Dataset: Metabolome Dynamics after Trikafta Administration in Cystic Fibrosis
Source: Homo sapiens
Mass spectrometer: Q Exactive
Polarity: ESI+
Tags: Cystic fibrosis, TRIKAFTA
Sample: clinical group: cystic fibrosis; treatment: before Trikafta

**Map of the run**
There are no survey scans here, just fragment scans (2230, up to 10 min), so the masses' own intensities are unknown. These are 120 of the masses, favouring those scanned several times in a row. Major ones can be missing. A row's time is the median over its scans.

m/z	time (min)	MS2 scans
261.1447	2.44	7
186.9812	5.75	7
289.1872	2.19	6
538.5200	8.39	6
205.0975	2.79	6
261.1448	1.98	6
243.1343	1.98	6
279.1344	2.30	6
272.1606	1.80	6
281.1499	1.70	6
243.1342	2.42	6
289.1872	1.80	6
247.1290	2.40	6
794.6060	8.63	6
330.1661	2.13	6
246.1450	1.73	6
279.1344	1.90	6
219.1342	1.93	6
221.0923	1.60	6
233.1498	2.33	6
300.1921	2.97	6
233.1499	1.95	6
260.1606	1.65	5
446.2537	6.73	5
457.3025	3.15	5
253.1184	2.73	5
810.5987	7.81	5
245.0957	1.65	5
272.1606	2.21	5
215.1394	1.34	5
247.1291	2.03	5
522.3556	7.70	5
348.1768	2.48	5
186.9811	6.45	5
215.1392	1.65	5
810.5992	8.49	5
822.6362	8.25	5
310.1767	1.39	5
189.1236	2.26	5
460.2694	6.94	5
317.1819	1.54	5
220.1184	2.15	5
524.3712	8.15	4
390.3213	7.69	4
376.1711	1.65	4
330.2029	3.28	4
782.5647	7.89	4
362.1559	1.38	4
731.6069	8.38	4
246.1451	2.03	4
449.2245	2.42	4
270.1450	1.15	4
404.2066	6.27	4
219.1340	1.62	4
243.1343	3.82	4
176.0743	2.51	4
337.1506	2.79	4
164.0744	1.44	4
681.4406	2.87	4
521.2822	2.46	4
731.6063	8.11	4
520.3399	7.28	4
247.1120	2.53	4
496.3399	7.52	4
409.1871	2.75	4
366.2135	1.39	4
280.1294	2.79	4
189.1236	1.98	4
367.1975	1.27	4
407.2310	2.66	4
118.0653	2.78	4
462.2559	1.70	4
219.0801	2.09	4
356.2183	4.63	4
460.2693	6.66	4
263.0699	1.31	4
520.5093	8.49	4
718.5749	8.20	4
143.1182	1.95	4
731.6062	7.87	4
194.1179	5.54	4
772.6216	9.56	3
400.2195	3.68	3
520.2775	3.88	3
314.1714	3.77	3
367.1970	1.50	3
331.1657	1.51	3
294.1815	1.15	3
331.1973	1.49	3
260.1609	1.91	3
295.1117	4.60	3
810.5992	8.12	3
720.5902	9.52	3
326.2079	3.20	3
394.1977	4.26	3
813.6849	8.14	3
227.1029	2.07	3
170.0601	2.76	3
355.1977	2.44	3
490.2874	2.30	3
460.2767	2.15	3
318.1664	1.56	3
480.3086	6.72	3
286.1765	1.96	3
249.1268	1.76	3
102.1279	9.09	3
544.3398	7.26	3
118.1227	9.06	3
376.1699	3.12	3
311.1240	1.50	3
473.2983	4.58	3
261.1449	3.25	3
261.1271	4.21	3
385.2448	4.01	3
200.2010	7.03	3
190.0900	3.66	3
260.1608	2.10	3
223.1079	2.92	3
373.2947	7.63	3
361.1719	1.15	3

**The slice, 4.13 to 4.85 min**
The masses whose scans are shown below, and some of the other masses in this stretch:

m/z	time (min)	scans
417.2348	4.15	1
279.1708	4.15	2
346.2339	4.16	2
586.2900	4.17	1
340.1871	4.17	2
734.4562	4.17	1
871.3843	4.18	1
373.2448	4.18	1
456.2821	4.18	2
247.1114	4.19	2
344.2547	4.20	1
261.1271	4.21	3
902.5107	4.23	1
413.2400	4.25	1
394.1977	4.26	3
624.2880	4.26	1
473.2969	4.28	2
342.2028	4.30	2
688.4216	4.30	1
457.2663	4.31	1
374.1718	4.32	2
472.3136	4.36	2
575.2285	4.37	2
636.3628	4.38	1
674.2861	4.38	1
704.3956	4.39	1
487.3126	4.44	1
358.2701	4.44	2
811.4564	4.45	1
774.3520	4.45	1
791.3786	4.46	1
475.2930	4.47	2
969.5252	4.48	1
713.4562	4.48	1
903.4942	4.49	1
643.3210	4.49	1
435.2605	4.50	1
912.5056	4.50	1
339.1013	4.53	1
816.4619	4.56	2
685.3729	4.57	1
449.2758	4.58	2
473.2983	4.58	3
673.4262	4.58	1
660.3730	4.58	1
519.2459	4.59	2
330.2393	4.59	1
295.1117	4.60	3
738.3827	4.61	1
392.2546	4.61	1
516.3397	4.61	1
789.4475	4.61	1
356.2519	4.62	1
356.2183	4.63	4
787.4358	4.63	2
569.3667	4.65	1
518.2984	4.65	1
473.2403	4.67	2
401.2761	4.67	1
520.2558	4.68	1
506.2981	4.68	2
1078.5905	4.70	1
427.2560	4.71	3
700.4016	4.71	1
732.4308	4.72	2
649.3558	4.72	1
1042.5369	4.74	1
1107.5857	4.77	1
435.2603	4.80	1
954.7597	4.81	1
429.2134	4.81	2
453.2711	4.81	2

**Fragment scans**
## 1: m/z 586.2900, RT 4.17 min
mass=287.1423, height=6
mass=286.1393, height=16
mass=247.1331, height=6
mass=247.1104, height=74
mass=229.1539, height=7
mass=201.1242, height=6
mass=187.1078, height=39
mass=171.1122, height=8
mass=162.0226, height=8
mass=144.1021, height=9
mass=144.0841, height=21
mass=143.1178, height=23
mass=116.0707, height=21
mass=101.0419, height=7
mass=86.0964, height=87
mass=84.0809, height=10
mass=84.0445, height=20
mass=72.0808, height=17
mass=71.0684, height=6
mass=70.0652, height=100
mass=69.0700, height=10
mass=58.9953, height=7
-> Low-mass fragments fit 144.1021 C7H14NO2+, 143.1178 C7H15N2O+, 116.0707 C5H10NO2+, 86.0964 C5H12N+, 84.0809 C5H10N+, 84.0445 C4H6NO+, 72.0808 C4H10N+, 70.0652 C4H8N+, 69.0700 C5H9+. Commonly read as 86.0964 (leucine or isoleucine immonium), 84.0445 (glutamate or glutamine fragment), 70.0652 (proline immonium), though other structures fit. No formula scored well. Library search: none.

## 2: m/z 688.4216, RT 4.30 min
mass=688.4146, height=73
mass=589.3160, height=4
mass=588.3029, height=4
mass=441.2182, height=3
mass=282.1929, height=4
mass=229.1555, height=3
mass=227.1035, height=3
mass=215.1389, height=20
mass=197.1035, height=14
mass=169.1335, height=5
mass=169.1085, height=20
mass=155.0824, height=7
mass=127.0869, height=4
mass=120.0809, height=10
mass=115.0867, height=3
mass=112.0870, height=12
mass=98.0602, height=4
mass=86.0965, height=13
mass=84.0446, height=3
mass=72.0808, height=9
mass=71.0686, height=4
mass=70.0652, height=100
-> Low-mass fragments fit 169.1085 C7H13N4O+, 120.0809 C8H10N+, 112.0870 C5H10N3+, 86.0965 C5H12N+, 72.0808 C4H10N+, 70.0652 C4H8N+. Commonly read as 70.0652 (proline immonium), though other structures fit. No formula scored well. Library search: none.

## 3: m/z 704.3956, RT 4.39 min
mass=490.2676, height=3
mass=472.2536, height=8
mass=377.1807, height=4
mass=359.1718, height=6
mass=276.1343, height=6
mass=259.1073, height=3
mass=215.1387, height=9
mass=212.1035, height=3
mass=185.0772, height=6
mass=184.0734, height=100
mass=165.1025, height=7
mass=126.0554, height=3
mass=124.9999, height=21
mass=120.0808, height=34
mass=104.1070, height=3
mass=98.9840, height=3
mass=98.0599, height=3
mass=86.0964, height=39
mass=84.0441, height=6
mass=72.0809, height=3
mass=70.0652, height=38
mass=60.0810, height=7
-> Low-mass fragments fit 165.1025 C9H13N2O+, 120.0808 C8H10N+, 86.0964 C5H12N+, 84.0441 C4H6NO+, 70.0652 C4H8N+, 60.0810 C3H10N+. Commonly read as 120.0808 (phenylalanine immonium), 70.0652 (proline immonium), though other structures fit. No formula scored well. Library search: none.

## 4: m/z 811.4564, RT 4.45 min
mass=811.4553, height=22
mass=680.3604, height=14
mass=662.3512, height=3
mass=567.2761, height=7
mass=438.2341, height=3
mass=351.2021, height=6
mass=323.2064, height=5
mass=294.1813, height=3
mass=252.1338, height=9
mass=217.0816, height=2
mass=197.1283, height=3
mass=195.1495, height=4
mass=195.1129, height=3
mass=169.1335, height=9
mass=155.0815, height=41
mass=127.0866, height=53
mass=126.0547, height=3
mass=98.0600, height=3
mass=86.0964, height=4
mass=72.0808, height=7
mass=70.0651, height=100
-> Best ion formula, uncertain: C37H63N8O12+. Confidence 0.65.
Annotated peaks:
811.4553 precursor
680.3604 C31H50N7O10+
567.2761 C25H39N6O9+
252.1338 C12H18N3O3+
169.1335 C9H17N2O+
155.0815 C7H11N2O2+
127.0866 C6H11N2O+
86.0964 C5H12N+
72.0808 C4H10N+
70.0651 C4H8N+

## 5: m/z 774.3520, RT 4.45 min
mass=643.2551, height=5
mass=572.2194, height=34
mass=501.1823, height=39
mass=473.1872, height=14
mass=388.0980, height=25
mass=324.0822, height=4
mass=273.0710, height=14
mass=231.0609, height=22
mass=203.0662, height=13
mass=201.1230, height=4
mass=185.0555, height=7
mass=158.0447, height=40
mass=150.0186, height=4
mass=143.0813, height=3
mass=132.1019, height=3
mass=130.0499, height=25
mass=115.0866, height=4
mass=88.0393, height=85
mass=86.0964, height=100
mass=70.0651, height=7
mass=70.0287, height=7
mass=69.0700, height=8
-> C32H52N7O15+; most likely C32H51N7O15 as [M+H]+. No structure assigned. Confidence 0.87.
Annotated peaks:
643.2551 C26H39N6O13+
572.2194 C23H34N5O12+
231.0609 C8H11N2O6+
203.0662 C7H11N2O5+
185.0555 C7H9N2O4+
158.0447 C6H8NO4+
150.0186 C7H4NO3+
130.0499 C5H8NO3+
88.0393 C3H6NO2+
86.0964 C5H12N+
70.0651 C4H8N+
70.0287 C3H4NO+
69.0700 C5H9+

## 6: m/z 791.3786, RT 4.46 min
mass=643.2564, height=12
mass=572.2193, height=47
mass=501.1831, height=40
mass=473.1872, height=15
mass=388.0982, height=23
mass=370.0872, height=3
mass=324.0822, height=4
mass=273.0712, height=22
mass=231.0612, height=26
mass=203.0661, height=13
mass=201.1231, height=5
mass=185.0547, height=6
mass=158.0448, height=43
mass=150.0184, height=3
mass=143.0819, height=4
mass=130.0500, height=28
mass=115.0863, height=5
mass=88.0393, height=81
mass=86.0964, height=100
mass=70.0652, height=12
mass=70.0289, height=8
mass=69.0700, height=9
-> Appears at about the same time as scan 5, and together they fit one molecule, C32H51N7O15, as [M+H]+ there and [M+NH4]+ here. The ion is then C32H55N8O15+.
Annotated peaks:
643.2564 C26H39N6O13+
572.2193 C23H34N5O12+
273.0712 C10H13N2O7+
231.0612 C8H11N2O6+
203.0661 C7H11N2O5+
201.1231 C9H17N2O3+
158.0448 C6H8NO4+
130.0500 C5H8NO3+
115.0863 C5H11N2O+
88.0393 C3H6NO2+
86.0964 C5H12N+
70.0652 C4H8N+
70.0289 C3H4NO+
69.0700 C5H9+

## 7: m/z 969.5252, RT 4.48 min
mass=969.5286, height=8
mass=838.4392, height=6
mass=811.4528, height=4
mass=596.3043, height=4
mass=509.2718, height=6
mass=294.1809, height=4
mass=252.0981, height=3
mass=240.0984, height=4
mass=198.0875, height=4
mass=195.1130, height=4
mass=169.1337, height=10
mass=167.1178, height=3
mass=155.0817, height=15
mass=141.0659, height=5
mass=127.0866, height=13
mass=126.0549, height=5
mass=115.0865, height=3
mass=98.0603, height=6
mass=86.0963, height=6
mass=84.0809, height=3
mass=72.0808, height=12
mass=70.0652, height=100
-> Low-mass fragments fit 169.1337 C9H17N2O+, 155.0817 C7H11N2O2+, 127.0866 C6H11N2O+, 98.0603 C5H8NO+, 86.0963 C5H12N+, 72.0808 C4H10N+, 70.0652 C4H8N+. Commonly read as 70.0652 (proline immonium), though other structures fit. No formula scored well. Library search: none.

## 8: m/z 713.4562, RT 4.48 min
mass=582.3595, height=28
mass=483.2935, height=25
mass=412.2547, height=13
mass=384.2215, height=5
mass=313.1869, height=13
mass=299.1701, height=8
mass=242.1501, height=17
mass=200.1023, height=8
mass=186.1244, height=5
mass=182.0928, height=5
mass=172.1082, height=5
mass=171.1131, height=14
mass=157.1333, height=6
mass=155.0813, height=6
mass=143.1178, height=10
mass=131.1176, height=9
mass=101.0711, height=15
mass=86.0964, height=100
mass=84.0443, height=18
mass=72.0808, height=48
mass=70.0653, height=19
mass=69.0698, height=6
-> Best ion formula, uncertain: C33H61N8O9+. Confidence 0.53.
Annotated peaks:
582.3595 C27H48N7O7+
242.1501 C11H20N3O3+
200.1023 C8H14N3O3+
186.1244 C8H16N3O2+
182.0928 C8H12N3O2+
172.1082 C7H14N3O2+
171.1131 C8H15N2O2+
157.1333 C8H17N2O+
155.0813 C7H11N2O2+
143.1178 C7H15N2O+
131.1176 C6H15N2O+
101.0711 C4H9N2O+
86.0964 C5H12N+
84.0443 C4H6NO+
72.0808 C4H10N+
70.0653 C4H8N+
69.0698 C5H9+

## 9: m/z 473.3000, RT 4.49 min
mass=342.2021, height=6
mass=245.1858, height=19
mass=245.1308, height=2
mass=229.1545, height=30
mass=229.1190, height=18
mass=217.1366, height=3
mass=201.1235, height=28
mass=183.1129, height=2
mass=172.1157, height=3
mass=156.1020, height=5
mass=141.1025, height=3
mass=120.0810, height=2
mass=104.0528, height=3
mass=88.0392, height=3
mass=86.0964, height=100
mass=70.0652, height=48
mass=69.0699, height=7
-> Low-mass fragments fit 156.1020 C8H14NO2+, 86.0964 C5H12N+, 70.0652 C4H8N+, 69.0699 C5H9+. Commonly read as 86.0964 (leucine or isoleucine immonium), 70.0652 (proline immonium), though other structures fit. Tentative formulas, best first: C27H41N2O5+ 0.15. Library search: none.

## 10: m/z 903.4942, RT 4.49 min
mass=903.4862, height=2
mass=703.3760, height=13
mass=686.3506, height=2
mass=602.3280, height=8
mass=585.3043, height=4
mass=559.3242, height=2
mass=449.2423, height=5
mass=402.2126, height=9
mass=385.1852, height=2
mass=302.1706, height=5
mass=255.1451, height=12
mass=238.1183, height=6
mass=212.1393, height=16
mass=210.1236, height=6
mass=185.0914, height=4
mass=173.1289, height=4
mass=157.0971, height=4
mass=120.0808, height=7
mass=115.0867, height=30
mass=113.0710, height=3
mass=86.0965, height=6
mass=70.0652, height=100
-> Best ion formula, uncertain: C42H67N10O12+. Confidence 0.64.
Annotated peaks:
903.4862 precursor
302.1706 C13H24N3O5+
255.1451 C11H19N4O3+
238.1183 C11H16N3O3+
212.1393 C10H18N3O2+
210.1236 C10H16N3O2+
185.0914 C8H13N2O3+
173.1289 C8H17N2O2+
120.0808 C8H10N+
115.0867 C5H11N2O+
86.0965 C5H12N+
70.0652 C4H8N+

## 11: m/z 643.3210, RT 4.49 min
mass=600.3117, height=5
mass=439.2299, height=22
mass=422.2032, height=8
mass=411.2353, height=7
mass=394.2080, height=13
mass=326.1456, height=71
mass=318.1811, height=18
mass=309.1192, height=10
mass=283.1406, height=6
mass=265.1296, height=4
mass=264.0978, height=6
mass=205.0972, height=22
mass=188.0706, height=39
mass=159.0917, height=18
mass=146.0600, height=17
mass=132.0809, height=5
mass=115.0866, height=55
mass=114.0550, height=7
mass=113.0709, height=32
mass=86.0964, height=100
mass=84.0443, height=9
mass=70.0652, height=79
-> C30H43N8O8+; most likely C30H42N8O8 as [M+H]+. No structure assigned. Confidence 0.89.
Annotated peaks:
600.3117 C29H42N7O7+ (loss of HNCO)
439.2299 C19H31N6O6+
422.2032 C19H28N5O6+
411.2353 C18H31N6O5+
394.2080 C18H28N5O5+
326.1456 C13H20N5O5+
318.1811 C17H24N3O3+
309.1192 C13H17N4O5+
265.1296 C12H17N4O3+
264.0978 C12H14N3O4+
205.0972 C11H13N2O2+
188.0706 C11H10NO2+
159.0917 C10H11N2+
146.0600 C9H8NO+
132.0809 C9H10N+
115.0866 C5H11N2O+
114.0550 C5H8NO2+
113.0709 C5H9N2O+
86.0964 C5H12N+
84.0443 C4H6NO+
70.0652 C4H8N+

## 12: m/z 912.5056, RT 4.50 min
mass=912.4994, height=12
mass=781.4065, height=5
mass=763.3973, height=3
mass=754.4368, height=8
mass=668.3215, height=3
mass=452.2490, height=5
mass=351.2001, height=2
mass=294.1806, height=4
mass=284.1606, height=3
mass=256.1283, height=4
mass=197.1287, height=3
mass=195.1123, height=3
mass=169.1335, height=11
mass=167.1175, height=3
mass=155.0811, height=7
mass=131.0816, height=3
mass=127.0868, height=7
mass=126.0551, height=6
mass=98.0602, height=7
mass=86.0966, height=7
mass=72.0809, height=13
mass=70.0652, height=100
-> C41H70N9O14+; most likely C41H69N9O14 as [M+H]+. No structure assigned. Confidence 0.88. Class: Polypeptides.
Annotated peaks:
912.4994 precursor
781.4065 C35H57N8O12+
294.1806 C15H24N3O3+
256.1283 C11H18N3O4+
169.1335 C9H17N2O+
155.0811 C7H11N2O2+
127.0868 C6H11N2O+
126.0551 C6H8NO2+
98.0602 C5H8NO+
86.0966 C5H12N+
72.0809 C4H10N+
70.0652 C4H8N+

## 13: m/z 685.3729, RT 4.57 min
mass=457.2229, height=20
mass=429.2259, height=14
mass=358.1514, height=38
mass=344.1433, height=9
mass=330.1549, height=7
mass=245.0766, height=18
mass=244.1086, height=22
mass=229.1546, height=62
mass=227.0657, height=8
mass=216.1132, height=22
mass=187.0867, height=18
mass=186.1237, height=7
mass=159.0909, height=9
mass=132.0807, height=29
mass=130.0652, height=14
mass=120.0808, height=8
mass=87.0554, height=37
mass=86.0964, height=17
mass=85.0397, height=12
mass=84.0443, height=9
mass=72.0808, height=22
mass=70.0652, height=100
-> Low-mass fragments fit 132.0807 C9H10N+, 130.0652 C9H8N+, 120.0808 C8H10N+, 87.0554 C3H7N2O+, 86.0964 C5H12N+, 85.0397 C3H5N2O+, 84.0443 C4H6NO+, 72.0808 C4H10N+, 70.0652 C4H8N+. Commonly read as 86.0964 (leucine or isoleucine immonium), 70.0652 (proline immonium), though other structures fit. No formula scored well. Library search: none.

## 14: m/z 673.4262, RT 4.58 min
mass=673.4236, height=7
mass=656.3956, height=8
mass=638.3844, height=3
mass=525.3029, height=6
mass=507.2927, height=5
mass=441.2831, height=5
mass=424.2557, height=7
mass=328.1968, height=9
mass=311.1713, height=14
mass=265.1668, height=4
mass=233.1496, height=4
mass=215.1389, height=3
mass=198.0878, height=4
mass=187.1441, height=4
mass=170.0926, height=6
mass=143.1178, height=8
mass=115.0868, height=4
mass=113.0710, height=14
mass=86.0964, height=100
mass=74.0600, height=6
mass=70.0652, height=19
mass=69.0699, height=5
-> C30H57N8O9+; most likely C30H56N8O9 as [M+H]+. No structure assigned. Confidence 0.80.
Annotated peaks:
673.4236 precursor
656.3956 C30H54N7O9+ (loss of NH3)
525.3029 C24H41N6O7+
265.1668 C13H21N4O2+
170.0926 C7H12N3O2+
143.1178 C7H15N2O+
115.0868 C5H11N2O+
113.0710 C5H9N2O+
86.0964 C5H12N+
74.0600 C3H8NO+
70.0652 C4H8N+
69.0699 C5H9+

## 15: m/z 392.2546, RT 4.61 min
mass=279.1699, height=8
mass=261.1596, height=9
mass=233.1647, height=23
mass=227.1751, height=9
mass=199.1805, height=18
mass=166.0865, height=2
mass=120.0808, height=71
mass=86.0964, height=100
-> [M+H]+ of C21H33N3O4; a weak lead is Leu-Leu-Phe, CC(C)CC(N)C(=O)NC(CC(C)C)C(=O)NC(Cc1ccccc1)C(=O)O or something close to it. Confidence 0.52. Class: Polypeptides.
Candidates for C21H33N3O4 [M+H]+, with the chance of each:
Leu-Leu-Phe, CC(C)CC(N)C(=O)NC(CC(C)C)C(=O)NC(Cc1ccccc1)C(=O)O 21%
Ile-Leu-Phe, CCC(C)C(N)C(=O)NC(CC(C)C)C(=O)NC(Cc1ccccc1)C(=O)O 5%
Leu-Ile-Phe, CCC(C)C(NC(=O)C(N)CC(C)C)C(=O)NC(Cc1ccccc1)C(=O)O 5%
Ile-Ile-Phe, CCC(C)C(N)C(=O)NC(C(=O)NC(Cc1ccccc1)C(=O)O)C(C)CC 4%
other 65%
Annotated peaks:
279.1699 C15H23N2O3+
261.1596 C15H21N2O2+
233.1647 C14H21N2O+
227.1751 C12H23N2O2+
199.1805 C11H23N2O+
120.0808 C8H10N+
86.0964 C5H12N+

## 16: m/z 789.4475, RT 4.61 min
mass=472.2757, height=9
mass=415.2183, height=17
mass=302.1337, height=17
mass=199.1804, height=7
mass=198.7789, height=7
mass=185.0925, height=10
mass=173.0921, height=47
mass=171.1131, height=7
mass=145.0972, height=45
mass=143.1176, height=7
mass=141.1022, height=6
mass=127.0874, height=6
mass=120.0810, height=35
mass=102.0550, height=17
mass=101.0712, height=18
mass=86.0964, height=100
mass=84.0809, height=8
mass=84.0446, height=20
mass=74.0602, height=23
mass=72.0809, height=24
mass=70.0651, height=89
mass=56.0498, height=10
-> C38H61N8O10+; most likely C38H60N8O10 as [M+H]+. No structure assigned. A better scan would help confirm this. Confidence 0.73.
Annotated peaks:
472.2757 C21H38N5O7+
199.1804 C11H23N2O+
185.0925 C8H13N2O3+
173.0921 C7H13N2O3+
171.1131 C8H15N2O2+
145.0972 C6H13N2O2+
143.1176 C7H15N2O+
141.1022 C7H13N2O+
127.0874 C6H11N2O+
120.0810 C8H10N+
102.0550 C4H8NO2+
101.0712 C4H9N2O+
86.0964 C5H12N+
84.0809 C5H10N+
84.0446 C4H6NO+
74.0602 C3H8NO+
72.0809 C4H10N+
70.0651 C4H8N+
56.0498 C3H6N+

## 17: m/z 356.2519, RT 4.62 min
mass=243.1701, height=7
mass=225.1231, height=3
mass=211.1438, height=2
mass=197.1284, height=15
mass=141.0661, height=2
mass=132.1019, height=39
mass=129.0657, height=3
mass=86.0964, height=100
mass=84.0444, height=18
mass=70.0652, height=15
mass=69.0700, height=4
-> Low-mass fragments fit 132.1019 C6H14NO2+, 86.0964 C5H12N+, 84.0444 C4H6NO+, 70.0652 C4H8N+. Commonly read as 86.0964 (leucine or isoleucine immonium), 84.0444 (glutamate or glutamine fragment), 70.0652 (proline immonium), though other structures fit. No formula scored well. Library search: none.

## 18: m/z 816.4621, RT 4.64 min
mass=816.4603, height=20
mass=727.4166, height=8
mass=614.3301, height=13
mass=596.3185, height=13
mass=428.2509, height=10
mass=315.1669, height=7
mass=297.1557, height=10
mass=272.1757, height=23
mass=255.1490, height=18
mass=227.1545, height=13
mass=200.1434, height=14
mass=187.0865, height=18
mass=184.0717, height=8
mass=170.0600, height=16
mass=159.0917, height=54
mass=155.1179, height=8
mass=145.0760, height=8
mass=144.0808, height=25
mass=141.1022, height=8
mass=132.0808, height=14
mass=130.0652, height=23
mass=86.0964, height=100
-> C39H62N9O10+; most likely C39H61N9O10 as [M+H]+. No structure assigned. Confidence 0.75. Class: Polypeptides.
Annotated peaks:
816.4603 precursor
272.1757 C16H22N3O+
255.1490 C16H19N2O+
227.1545 C15H19N2+
200.1434 C14H18N+
187.0865 C11H11N2O+
184.0717 C7H10N3O3+
170.0600 C11H8NO+
159.0917 C10H11N2+
155.1179 C8H15N2O+
145.0760 C9H9N2+
144.0808 C10H10N+
141.1022 C7H13N2O+
132.0808 C9H10N+
130.0652 C9H8N+
86.0964 C5H12N+

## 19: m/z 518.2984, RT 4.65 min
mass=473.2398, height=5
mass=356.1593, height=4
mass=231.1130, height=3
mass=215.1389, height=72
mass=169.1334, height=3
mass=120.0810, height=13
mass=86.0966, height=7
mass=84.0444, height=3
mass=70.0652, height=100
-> Best ion formula, uncertain: C26H40N5O6+. Confidence 0.65.
Annotated peaks:
473.2398 C24H33N4O6+ (loss of C2H7N)
215.1389 C10H19N2O3+
120.0810 C8H10N+
86.0966 C5H12N+
70.0652 C4H8N+

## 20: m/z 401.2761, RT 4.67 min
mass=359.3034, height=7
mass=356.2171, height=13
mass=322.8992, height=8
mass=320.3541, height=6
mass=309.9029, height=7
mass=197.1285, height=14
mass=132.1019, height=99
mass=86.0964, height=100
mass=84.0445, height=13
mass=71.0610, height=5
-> Best ion formula, uncertain: C19H37N4O5+. This ion alone may not settle the call. Confidence 0.53.
Annotated peaks:
356.2171 C17H30N3O5+ (loss of C2H7N)
197.1285 C10H17N2O2+
132.1019 C6H14NO2+
86.0964 C5H12N+
84.0445 C4H6NO+
71.0610 C3H7N2+

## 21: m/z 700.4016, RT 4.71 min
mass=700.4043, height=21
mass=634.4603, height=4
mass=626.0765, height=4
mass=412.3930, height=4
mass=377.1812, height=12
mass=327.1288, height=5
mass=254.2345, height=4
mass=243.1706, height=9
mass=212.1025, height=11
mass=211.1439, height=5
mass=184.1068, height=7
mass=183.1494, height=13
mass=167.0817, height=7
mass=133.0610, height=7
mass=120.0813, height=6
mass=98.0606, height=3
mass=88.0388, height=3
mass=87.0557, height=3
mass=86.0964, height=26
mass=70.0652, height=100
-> Low-mass fragments fit 167.0817 C8H11N2O2+, 120.0813 C8H10N+, 86.0964 C5H12N+, 70.0652 C4H8N+. Commonly read as 86.0964 (leucine or isoleucine immonium), 70.0652 (proline immonium), though other structures fit. Tentative formulas, best first: C34H58N3O12+ 0.16. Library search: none.

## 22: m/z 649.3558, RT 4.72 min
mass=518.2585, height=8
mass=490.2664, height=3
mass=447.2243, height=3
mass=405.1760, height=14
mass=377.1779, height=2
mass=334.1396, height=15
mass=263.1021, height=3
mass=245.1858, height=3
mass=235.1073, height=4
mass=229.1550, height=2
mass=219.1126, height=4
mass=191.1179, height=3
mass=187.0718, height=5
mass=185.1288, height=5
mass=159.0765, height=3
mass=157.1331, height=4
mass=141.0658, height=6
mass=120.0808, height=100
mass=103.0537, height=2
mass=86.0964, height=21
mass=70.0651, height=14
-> C31H49N6O9+; most likely C31H48N6O9 as [M+H]+. No structure assigned. Confidence 0.99.
Annotated peaks:
405.1760 C19H25N4O6+
334.1396 C16H20N3O5+
219.1126 C12H15N2O2+
185.1288 C9H17N2O2+
141.0658 C6H9N2O2+
120.0808 C8H10N+
86.0964 C5H12N+
70.0651 C4H8N+

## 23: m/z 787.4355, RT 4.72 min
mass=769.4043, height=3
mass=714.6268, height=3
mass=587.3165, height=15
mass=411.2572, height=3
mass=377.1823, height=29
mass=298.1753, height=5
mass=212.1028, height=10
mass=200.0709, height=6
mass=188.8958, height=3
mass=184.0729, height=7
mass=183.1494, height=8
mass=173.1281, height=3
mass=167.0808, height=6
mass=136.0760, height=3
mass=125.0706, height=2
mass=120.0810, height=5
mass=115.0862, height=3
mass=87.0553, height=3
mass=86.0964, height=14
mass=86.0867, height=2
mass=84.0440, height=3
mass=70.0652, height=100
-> C38H59N8O10+; most likely C38H58N8O10 as [M+H]+. No structure assigned. Confidence 0.92.
Annotated peaks:
298.1753 C14H24N3O4+
212.1028 C9H14N3O3+
200.0709 C12H10NO2+
183.1494 C10H19N2O+
167.0808 C8H11N2O2+
120.0810 C8H10N+
86.0964 C5H12N+
70.0652 C4H8N+

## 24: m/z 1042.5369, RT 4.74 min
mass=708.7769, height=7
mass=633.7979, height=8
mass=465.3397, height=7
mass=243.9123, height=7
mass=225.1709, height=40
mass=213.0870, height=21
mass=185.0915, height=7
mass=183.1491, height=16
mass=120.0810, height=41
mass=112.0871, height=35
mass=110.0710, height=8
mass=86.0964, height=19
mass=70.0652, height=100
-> Low-mass fragments fit 120.0810 C8H10N+, 112.0871 C5H10N3+, 110.0710 C5H8N3+, 86.0964 C5H12N+, 70.0652 C4H8N+. Commonly read as 120.0810 (phenylalanine immonium), 86.0964 (leucine or isoleucine immonium), 70.0652 (proline immonium), though other structures fit. No formula scored well. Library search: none.

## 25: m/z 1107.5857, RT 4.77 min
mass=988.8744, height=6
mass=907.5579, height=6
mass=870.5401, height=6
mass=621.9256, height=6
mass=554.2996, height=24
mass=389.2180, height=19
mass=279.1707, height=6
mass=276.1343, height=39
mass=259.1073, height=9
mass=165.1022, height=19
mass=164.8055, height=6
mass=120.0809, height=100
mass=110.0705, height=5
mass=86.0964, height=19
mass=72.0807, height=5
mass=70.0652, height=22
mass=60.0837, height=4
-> C58H79N10O12+; most likely C29H39N5O6 as [2M+H]+. No structure assigned. Confidence 0.90. Class: Polypeptides. This ion alone may not settle the call.
Annotated peaks:
279.1707 C15H23N2O3+
276.1343 C14H18N3O3+
259.1073 C14H15N2O3+
165.1022 C9H13N2O+
120.0809 C8H10N+
110.0705 C5H8N3+
86.0964 C5H12N+
72.0807 C4H10N+
70.0652 C4H8N+

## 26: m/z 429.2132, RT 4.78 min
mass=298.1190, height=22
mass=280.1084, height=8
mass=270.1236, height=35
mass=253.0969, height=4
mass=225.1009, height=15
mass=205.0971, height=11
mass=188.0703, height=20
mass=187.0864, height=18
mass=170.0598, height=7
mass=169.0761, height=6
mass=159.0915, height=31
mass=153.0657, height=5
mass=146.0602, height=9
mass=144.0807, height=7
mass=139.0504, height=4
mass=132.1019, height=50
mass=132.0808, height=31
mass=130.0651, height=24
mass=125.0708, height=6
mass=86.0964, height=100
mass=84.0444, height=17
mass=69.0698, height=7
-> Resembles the [M+H]+ spectrum of Neogen (CCC(C)C(N)C(=O)NC(CCC(=O)O)C(=O)NC(Cc1c[nH]c2ccccc12)C(=O)O, m/z 447.2238); the precursor differs by -H2O. Ion formula C22H29N4O5+. Most simply water lost: an anhydro form, or an in-source dehydration ion of the same compound, position undetermined. The scaffold is a hypothesis.
Annotated peaks:
298.1190 C16H16N3O3+
280.1084 C16H14N3O2+
270.1236 C15H16N3O2+
253.0969 C15H13N2O2+
205.0971 C11H13N2O2+
188.0703 C11H10NO2+
187.0864 C11H11N2O+
170.0598 C11H8NO+
169.0761 C11H9N2+
159.0915 C10H11N2+
153.0657 C7H9N2O2+
146.0602 C9H8NO+
144.0807 C10H10N+
139.0504 C6H7N2O2+
132.0808 C9H10N+
130.0651 C9H8N+
125.0708 C6H9N2O+
86.0964 C5H12N+
84.0444 C4H6NO+
69.0698 C5H9+

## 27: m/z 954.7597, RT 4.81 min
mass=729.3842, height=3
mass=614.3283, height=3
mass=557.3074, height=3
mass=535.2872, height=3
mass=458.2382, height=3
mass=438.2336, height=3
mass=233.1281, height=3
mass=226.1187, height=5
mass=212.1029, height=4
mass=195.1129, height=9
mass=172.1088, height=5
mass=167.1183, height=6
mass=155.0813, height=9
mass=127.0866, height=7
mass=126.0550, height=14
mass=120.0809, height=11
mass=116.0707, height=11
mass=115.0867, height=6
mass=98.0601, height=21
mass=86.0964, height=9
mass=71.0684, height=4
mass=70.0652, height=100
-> Low-mass fragments fit 167.1183 C9H15N2O+, 127.0866 C6H11N2O+, 126.0550 C6H8NO2+, 120.0809 C8H10N+, 116.0707 C5H10NO2+, 115.0867 C5H11N2O+, 98.0601 C5H8NO+, 86.0964 C5H12N+, 70.0652 C4H8N+. Commonly read as 70.0652 (proline immonium), though other structures fit. No formula scored well. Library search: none.

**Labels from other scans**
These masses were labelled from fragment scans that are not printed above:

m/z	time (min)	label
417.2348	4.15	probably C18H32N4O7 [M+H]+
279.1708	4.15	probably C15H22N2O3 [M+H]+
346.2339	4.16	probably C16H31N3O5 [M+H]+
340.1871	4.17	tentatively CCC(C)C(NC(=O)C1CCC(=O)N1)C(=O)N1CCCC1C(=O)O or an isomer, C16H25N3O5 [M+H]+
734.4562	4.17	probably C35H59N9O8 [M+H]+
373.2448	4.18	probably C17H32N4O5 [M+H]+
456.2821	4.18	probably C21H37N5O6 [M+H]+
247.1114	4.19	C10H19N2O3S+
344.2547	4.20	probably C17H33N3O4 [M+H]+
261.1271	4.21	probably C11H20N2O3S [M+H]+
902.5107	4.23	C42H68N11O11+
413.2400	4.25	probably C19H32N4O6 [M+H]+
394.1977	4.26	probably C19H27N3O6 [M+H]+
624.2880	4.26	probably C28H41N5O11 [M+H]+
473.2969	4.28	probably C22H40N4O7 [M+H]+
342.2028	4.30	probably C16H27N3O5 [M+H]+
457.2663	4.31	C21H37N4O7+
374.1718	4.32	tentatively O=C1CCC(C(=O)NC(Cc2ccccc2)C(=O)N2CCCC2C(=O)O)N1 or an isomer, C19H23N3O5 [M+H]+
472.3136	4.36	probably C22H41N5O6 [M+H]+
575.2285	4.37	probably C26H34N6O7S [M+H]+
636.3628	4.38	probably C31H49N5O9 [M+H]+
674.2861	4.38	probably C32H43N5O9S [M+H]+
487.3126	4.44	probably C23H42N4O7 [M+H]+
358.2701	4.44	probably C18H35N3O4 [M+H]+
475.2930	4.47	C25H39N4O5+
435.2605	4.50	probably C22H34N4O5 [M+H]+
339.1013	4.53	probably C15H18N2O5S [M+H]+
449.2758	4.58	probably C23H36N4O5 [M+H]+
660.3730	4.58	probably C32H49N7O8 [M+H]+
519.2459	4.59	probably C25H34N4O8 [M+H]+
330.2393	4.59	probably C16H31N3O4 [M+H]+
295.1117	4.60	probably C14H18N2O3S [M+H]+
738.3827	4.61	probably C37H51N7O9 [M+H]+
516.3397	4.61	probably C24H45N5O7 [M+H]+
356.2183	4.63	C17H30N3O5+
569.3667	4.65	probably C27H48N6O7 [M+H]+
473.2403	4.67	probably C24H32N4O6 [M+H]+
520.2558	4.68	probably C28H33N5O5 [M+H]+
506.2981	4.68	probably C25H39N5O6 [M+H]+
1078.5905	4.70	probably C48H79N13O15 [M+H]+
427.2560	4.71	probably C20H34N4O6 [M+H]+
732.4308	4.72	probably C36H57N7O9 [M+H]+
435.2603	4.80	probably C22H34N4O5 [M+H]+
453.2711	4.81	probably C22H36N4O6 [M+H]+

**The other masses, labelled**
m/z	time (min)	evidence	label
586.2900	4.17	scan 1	unknown
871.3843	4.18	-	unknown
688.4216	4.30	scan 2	unknown
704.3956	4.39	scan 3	unknown
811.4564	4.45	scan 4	tentatively C37H63N8O12+
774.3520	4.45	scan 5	probably C32H51N7O15 [M+H]+
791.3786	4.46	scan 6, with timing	probably [M+NH4]+ of the molecule that gives 774.3520 (C32H51N7O15)
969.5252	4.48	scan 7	unknown
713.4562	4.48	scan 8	tentatively C33H61N8O9+
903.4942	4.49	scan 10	tentatively C42H67N10O12+
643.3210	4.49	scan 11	probably C30H42N8O8 [M+H]+
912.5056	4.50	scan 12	probably C41H69N9O14 [M+H]+
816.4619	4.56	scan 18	probably C39H61N9O10 [M+H]+
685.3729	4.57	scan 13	unknown
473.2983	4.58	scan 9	unknown
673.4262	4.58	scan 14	probably C30H56N8O9 [M+H]+
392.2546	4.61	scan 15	tentatively Leu-Leu-Phe or an isomer, C21H33N3O4 [M+H]+
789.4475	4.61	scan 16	probably C38H60N8O10 [M+H]+
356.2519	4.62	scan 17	unknown
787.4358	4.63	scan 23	probably C38H58N8O10 [M+H]+
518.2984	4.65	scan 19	tentatively C26H40N5O6+
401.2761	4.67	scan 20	tentatively C19H37N4O5+
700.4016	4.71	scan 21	unknown
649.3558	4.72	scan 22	probably C31H48N6O9 [M+H]+
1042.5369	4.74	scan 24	unknown
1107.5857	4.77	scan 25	probably C29H39N5O6 [2M+H]+
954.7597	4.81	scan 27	unknown
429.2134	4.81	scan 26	C22H29N4O5+

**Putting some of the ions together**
- At 4.45 min, 2 masses probably come from one molecule, C32H51N7O15: 774.3520 [M+H]+ and 791.3786 [M+NH4]+.